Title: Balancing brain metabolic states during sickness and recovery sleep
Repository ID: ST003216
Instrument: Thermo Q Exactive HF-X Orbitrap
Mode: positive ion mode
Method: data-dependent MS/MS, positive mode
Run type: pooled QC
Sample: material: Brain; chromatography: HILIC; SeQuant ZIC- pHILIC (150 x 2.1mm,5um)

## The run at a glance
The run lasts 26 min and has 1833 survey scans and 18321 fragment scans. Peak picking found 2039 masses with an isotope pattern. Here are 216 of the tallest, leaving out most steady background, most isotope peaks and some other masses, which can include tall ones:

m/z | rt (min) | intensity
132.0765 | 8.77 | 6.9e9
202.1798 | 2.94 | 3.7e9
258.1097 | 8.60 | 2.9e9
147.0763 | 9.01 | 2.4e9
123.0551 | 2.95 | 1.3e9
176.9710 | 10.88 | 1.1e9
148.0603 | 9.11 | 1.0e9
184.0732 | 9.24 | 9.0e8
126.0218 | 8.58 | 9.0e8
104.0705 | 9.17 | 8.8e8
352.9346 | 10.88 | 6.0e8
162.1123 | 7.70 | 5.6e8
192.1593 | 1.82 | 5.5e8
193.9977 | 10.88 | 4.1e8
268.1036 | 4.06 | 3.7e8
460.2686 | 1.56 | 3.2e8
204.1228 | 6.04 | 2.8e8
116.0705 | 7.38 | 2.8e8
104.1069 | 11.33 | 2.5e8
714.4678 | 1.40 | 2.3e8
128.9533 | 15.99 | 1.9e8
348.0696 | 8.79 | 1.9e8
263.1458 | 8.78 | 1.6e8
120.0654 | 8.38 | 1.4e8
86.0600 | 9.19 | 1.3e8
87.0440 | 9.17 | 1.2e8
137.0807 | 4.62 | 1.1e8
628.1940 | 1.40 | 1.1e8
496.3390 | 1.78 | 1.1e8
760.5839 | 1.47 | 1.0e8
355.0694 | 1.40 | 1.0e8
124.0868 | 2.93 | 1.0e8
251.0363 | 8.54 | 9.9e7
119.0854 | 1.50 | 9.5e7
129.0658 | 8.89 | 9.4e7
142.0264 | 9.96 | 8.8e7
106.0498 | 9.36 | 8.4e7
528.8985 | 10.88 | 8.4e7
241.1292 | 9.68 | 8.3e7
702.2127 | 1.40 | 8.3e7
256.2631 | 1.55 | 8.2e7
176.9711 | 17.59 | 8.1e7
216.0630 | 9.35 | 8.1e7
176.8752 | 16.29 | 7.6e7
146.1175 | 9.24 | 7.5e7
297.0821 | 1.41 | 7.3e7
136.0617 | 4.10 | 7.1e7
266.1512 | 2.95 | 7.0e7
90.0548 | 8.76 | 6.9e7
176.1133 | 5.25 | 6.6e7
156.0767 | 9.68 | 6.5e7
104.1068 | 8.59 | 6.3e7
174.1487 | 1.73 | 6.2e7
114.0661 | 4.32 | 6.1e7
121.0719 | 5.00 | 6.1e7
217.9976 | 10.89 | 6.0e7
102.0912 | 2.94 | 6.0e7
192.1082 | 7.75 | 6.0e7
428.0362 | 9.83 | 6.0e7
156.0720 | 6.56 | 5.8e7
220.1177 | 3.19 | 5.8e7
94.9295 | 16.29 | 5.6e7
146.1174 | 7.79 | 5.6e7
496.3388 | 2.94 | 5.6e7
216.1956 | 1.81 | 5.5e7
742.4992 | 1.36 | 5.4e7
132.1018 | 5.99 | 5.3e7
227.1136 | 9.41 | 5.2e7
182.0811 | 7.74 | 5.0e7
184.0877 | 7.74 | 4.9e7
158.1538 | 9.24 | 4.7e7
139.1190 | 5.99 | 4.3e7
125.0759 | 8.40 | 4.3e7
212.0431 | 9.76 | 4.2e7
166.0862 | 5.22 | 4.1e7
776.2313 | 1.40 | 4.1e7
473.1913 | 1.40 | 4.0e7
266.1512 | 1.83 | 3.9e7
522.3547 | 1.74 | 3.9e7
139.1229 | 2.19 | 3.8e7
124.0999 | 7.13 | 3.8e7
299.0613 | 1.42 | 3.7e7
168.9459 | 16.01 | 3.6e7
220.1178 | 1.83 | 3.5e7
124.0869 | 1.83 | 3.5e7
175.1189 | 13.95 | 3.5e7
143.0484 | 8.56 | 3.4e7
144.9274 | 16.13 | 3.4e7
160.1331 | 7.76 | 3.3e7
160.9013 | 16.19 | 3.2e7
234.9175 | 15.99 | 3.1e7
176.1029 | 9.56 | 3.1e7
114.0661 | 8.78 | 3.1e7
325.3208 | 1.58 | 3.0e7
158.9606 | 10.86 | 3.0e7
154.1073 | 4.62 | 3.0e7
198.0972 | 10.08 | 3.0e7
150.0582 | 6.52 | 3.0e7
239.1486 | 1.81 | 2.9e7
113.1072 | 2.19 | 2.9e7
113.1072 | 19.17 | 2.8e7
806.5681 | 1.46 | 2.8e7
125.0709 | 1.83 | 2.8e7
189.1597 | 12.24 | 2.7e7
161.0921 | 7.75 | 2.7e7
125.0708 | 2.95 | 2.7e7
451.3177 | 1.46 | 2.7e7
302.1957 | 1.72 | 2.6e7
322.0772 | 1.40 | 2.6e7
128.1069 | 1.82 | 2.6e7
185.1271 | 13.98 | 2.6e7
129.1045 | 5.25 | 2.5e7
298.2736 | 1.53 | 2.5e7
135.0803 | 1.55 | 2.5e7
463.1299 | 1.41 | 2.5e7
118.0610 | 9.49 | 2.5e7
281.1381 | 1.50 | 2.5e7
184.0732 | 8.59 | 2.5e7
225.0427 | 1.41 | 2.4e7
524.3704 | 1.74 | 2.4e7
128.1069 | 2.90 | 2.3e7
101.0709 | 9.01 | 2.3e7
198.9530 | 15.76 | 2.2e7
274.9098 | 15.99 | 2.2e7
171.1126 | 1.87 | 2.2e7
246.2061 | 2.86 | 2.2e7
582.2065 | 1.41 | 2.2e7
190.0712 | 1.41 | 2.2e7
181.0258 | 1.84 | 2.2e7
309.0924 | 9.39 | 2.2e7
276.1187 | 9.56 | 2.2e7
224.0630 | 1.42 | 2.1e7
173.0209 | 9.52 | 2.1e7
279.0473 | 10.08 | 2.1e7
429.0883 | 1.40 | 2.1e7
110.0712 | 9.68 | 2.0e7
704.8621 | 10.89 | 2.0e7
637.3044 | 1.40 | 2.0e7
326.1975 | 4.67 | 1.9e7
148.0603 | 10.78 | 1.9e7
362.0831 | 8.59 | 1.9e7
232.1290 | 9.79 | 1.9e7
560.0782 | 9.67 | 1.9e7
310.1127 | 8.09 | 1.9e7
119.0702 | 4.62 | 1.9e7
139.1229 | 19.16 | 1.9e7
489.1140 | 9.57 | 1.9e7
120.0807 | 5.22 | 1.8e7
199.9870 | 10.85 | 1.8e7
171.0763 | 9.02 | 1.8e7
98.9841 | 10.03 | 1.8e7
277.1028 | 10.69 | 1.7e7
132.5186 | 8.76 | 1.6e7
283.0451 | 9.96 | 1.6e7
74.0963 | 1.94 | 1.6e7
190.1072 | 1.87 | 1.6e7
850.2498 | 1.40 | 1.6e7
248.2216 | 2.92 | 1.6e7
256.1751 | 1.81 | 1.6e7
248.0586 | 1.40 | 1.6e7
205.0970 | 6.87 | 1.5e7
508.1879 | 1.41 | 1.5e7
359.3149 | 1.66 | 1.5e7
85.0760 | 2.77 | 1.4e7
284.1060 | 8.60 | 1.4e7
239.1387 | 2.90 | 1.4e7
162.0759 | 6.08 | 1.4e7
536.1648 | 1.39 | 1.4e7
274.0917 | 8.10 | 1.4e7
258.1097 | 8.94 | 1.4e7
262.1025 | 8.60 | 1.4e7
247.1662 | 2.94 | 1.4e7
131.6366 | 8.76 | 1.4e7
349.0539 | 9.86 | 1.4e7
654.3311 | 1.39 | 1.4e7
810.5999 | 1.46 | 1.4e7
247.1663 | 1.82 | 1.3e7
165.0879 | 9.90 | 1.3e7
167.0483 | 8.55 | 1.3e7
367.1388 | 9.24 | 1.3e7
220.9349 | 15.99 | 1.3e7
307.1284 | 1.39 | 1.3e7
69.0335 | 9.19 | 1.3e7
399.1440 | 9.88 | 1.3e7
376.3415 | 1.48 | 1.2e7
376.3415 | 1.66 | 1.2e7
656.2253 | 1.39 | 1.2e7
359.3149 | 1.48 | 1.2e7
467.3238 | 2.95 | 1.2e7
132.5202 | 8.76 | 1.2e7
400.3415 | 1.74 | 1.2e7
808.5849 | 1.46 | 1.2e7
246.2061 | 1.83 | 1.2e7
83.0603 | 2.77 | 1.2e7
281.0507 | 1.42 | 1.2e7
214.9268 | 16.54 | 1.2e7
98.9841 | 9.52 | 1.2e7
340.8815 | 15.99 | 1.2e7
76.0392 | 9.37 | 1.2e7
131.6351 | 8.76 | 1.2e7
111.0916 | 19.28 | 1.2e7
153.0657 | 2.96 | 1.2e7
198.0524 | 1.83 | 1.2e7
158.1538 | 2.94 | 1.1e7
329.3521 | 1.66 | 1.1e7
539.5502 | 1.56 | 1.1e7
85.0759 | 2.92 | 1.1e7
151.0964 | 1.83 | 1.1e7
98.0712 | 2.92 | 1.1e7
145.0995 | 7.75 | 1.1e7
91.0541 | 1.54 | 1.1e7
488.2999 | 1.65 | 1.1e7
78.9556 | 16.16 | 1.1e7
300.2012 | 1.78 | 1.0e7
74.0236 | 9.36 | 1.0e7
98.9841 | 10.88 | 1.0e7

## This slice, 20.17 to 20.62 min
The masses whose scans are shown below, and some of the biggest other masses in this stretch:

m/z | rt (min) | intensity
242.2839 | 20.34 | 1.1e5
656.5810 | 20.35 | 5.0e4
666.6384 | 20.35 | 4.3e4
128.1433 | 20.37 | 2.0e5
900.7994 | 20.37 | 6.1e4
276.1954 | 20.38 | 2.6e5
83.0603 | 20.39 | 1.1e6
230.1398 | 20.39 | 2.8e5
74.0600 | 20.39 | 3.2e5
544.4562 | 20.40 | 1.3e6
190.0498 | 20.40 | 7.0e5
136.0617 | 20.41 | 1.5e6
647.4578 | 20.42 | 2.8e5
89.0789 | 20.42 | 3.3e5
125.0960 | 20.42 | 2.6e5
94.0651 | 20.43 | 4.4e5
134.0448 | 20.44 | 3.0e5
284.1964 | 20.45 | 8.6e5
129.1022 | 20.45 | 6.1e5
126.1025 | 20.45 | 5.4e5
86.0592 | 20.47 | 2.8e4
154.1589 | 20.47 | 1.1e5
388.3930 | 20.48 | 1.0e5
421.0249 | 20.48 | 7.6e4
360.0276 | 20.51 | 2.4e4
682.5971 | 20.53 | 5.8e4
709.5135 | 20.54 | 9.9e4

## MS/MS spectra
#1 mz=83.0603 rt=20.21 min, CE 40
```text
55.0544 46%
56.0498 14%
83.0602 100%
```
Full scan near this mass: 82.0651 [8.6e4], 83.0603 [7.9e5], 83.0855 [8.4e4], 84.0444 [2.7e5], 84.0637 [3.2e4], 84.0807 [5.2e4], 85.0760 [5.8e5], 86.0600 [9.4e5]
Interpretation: Ion C4H7N2+, likely [M+H]+ of C4H6N2; structure open.

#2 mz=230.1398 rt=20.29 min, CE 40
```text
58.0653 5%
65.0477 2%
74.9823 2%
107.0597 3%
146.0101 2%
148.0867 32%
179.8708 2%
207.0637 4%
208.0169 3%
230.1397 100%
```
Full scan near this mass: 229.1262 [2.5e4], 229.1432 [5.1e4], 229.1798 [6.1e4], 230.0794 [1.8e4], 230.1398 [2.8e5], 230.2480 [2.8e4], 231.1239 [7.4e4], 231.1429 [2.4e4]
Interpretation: Tentative composition C12H16N5+. This scan alone may not settle the call.
Peak formulas, by exact mass: 58.0653 C3H8N+; 107.0597 C6H7N2+; 148.0867 C8H10N3+ loss of C4H6N2; 230.1397 C12H16N5+ precursor

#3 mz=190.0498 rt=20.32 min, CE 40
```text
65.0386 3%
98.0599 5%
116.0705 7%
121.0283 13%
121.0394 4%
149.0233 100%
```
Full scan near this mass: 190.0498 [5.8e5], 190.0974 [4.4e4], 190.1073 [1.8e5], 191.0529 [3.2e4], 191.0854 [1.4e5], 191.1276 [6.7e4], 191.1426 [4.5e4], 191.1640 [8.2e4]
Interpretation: Ion formula C10H8NO3+; adduct and structure open.
Peak formulas, by exact mass: 121.0283 C7H5O2+ loss of C3H3NO; 149.0233 C8H5O3+ loss of C2H3N

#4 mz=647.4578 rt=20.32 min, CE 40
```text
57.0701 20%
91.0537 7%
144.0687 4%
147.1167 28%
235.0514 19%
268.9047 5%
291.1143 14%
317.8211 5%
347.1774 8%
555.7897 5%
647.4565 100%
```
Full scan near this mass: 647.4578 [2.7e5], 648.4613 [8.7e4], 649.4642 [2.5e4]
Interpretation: Ion C42H64O3P+, likely [M+H]+ of C42H63O3P; structure open. Likely class: Benzene and substituted derivatives.
Peak formulas, by exact mass: 57.0701 C4H9+; 91.0537 C7H7+; 147.1167 C11H15+; 235.0514 C12H12O3P+; 291.1143 C16H20O3P+; 347.1774 C20H28O3P+; 647.4565 C42H64O3P+ precursor

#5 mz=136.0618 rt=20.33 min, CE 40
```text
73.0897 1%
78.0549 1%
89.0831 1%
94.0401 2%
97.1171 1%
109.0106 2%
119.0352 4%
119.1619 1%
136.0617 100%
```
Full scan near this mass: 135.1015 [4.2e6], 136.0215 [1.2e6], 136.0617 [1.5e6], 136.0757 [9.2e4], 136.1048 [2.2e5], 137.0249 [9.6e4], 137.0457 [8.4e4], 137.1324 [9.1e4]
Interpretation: Ion formula C5H6N5+; adduct and structure open. Likely class: Imidazopyrimidines.
Peak formulas, by exact mass: 94.0401 C4H4N3+ loss of CH2N2; 119.0352 C5H3N4+ loss of NH3; 136.0617 C5H6N5+ precursor

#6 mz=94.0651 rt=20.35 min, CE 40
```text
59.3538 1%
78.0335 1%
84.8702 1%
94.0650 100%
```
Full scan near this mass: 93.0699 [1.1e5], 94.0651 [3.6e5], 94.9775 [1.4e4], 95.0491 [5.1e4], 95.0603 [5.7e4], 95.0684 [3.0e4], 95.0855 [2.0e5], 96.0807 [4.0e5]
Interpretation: Ion formula C6H8N+; adduct and structure open. Possibly formed in the source.

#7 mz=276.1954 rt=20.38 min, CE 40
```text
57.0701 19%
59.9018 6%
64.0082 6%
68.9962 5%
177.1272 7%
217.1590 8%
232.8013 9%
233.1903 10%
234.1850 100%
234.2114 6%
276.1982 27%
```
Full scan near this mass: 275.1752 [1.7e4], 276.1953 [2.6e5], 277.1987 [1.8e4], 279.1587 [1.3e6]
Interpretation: Ion formula C17H26NO2+; adduct and structure open.
Chance of each structure for C17H25NO2 [M+H]+: CC(C)(C)c1cc(C2CC(=O)N2)cc(C(C)(C)C)c1O (in silico) 0.10; 3-(3,5-ditert-butyl-2-hydroxyphenyl)prop-2-enamide, CC(C)(C)c1cc(C=CC(N)=O)c(O)c(C(C)(C)C)c1 0.03; something else 0.87
Peak formulas, by exact mass: 57.0701 C4H9+; 68.9962 C3HO2+; 177.1272 C12H17O+ loss of C5H9NO; 217.1590 C15H21O+ loss of C2H5NO; 233.1903 C16H25O+ loss of HNCO; 234.1850 C15H24NO+ loss of C2H2O; 276.1982 C17H26NO2+ precursor

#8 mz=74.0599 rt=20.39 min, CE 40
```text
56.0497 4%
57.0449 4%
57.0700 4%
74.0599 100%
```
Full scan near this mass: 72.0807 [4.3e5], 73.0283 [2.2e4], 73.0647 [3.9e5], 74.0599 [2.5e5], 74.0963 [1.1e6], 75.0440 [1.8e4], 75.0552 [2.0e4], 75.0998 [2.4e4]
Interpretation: Ion C3H8NO+, likely [M+H]+ of C3H7NO; structure open. The spectrum may be mixed.

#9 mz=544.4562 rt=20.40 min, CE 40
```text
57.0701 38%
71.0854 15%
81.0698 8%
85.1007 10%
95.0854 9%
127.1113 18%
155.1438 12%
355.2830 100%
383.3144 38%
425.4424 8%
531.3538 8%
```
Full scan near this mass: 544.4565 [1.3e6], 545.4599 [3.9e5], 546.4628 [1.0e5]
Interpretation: Ion C31H62NO6+, likely [M+NH4]+ of C31H58O6; structure open. Likely class: Glycerolipids.
Peak formulas, by exact mass: 57.0701 C4H9+; 71.0854 C5H11+; 81.0698 C6H9+; 85.1007 C6H13+; 95.0854 C7H11+; 127.1113 C8H15O+; 155.1438 C10H19O+; 355.2830 C21H39O4+; 383.3144 C23H43O4+

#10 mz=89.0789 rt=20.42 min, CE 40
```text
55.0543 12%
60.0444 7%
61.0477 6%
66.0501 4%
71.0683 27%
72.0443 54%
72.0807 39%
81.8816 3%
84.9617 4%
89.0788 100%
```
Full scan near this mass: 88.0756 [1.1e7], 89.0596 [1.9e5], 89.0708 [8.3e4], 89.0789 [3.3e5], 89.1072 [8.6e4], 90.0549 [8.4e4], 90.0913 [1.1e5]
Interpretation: Ion formula C4H10NO+; adduct and structure open. What was isolated is the M+1 isotope of that ion. The spectrum may be mixed.

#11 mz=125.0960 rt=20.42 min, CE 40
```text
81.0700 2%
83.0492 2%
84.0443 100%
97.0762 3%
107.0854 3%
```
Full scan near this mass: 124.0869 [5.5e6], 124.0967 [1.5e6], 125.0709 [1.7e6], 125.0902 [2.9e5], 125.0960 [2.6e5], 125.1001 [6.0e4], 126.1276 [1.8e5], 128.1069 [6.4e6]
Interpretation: Tentative composition C8H13O+. The spectrum may be mixed.

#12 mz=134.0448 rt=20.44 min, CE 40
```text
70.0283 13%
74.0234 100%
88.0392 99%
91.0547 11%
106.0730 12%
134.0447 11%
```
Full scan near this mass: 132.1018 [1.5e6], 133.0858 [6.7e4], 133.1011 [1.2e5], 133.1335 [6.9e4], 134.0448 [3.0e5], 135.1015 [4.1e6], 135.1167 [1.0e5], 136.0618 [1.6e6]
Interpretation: [M+H]+ of C4H7NO4: Aspartic acid, NC(CC(=O)O)C(=O)O.
Chance of each structure for C4H7NO4 [M+H]+: Aspartic acid, NC(CC(=O)O)C(=O)O 0.92; something else 0.08
Peak formulas, by exact mass: 70.0283 C3H4NO+ loss of CH2O2 + H2O; 74.0234 C2H4NO2+ loss of C2H4O2; 88.0392 C3H6NO2+ loss of CH2O2; 134.0447 C4H8NO4+ precursor

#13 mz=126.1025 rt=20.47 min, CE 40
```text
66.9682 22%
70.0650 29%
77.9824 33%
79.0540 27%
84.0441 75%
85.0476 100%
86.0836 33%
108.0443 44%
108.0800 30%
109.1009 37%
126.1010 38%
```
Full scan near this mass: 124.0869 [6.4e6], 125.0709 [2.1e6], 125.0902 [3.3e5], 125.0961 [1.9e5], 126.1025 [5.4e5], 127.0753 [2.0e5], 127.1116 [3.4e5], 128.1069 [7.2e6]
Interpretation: Tentative composition C6H12N3+. This spectrum alone may not be enough to confirm it.

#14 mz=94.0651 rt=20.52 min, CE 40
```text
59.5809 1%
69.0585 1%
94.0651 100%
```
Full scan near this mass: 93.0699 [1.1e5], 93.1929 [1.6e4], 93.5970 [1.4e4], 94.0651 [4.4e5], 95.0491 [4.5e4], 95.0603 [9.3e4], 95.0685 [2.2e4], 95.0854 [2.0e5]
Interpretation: Tentative composition C6H8N+. Possibly formed in the source.

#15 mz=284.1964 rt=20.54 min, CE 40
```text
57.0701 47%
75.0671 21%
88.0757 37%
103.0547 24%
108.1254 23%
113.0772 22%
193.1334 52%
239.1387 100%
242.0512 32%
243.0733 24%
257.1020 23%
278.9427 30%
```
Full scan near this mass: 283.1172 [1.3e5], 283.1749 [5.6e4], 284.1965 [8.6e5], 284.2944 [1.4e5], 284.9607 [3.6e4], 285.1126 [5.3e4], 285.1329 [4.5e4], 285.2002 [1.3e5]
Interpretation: Neutral losses: C2H7N to 239.1387, C3H9NO2 to 193.1334. Low-mass fragments fit 88.0757 C4H10NO+, 57.0701 C4H9+. Ranked ion formulas (unconfirmed): C14H26N3O3+ 0.36.

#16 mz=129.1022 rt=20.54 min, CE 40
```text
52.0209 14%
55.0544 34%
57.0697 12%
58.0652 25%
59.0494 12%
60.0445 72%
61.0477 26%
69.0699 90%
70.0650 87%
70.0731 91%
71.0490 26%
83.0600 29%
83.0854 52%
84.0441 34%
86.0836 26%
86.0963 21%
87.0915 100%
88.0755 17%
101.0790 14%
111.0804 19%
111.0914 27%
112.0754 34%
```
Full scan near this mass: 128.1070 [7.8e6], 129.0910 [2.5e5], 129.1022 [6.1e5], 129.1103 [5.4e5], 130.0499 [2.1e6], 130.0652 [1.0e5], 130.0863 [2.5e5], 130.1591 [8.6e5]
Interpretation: Neutral losses: NH3 to 112.0754, C2H2O to 87.0915, C2H7N to 84.0441. Low-mass fragments fit 112.0754 C6H10NO+, 111.0914 C6H11N2+, 88.0755 C4H10NO+, 87.0915 C4H11N2+, 86.0963 C5H12N+, 84.0441 C4H6NO+, 83.0854 C6H11+, 83.0600 C4H7N2+, 71.0490 C4H7O+, 70.0650 C4H8N+, 69.0699 C5H9+, 60.0445 C2H6NO+, 59.0494 C3H7O+, 58.0652 C3H8N+, 57.0697 C4H9+, 55.0544 C4H7+. Often a marker: 86.0963 (leucine or isoleucine immonium), 84.0441 (glutamate or glutamine fragment), 70.0650 (proline immonium); isomers are possible. The spectrum may be mixed.

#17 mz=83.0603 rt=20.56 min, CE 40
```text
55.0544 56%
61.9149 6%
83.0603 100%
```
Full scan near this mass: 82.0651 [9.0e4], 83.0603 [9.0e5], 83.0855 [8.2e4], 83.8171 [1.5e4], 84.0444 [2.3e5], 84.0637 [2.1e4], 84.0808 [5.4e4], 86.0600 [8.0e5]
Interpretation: Ion formula C4H7N2+; adduct and structure open. This scan alone may not settle the call.

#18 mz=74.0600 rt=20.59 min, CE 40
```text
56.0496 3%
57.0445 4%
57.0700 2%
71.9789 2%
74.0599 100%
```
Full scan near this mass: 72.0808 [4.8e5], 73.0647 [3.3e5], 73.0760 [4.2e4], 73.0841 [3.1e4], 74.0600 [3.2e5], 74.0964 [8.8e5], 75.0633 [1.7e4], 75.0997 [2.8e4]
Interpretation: Ion C3H8NO+, likely [M+H]+ of C3H7NO; structure open. The spectrum may be mixed.

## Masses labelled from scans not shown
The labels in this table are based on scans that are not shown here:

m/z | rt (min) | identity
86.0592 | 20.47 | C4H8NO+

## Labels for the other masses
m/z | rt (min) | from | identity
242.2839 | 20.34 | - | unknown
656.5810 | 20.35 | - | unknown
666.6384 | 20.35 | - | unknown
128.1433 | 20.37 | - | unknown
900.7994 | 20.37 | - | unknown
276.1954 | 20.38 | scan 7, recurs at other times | C17H26NO2+ (perhaps background, or a peak's tail)
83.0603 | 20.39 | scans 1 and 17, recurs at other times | probably C4H6N2 [M+H]+ (perhaps background, or a peak's tail)
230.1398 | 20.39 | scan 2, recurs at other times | tentatively C12H16N5+ (perhaps background, or a peak's tail)
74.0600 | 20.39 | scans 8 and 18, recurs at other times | probably C3H7NO [M+H]+ (the spectrum may be mixed) (perhaps background, or a peak's tail)
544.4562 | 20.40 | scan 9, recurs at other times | probably C31H58O6 [M+NH4]+ (perhaps background, or a peak's tail)
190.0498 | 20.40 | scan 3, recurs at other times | C10H8NO3+ (perhaps background, or a peak's tail)
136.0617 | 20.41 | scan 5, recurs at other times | C5H6N5+ (perhaps background, or a peak's tail)
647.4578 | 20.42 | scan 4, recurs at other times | probably C42H63O3P [M+H]+ (perhaps background, or a peak's tail)
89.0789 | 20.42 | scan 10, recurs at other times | perhaps an isotope peak of C4H10NO+ (perhaps background, or a peak's tail)
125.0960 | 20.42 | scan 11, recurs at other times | tentatively C8H13O+ (the spectrum may be mixed) (perhaps background, or a peak's tail)
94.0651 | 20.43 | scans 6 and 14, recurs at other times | probably C6H8N+ (perhaps background, or a peak's tail)
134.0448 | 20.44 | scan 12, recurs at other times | Aspartic acid, C4H7NO4 [M+H]+ (perhaps background, or a peak's tail)
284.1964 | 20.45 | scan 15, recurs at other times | unknown (perhaps background, or a peak's tail)
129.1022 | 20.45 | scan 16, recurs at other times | unknown (perhaps background, or a peak's tail)
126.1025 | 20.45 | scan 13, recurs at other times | tentatively C6H12N3+ (perhaps background, or a peak's tail)
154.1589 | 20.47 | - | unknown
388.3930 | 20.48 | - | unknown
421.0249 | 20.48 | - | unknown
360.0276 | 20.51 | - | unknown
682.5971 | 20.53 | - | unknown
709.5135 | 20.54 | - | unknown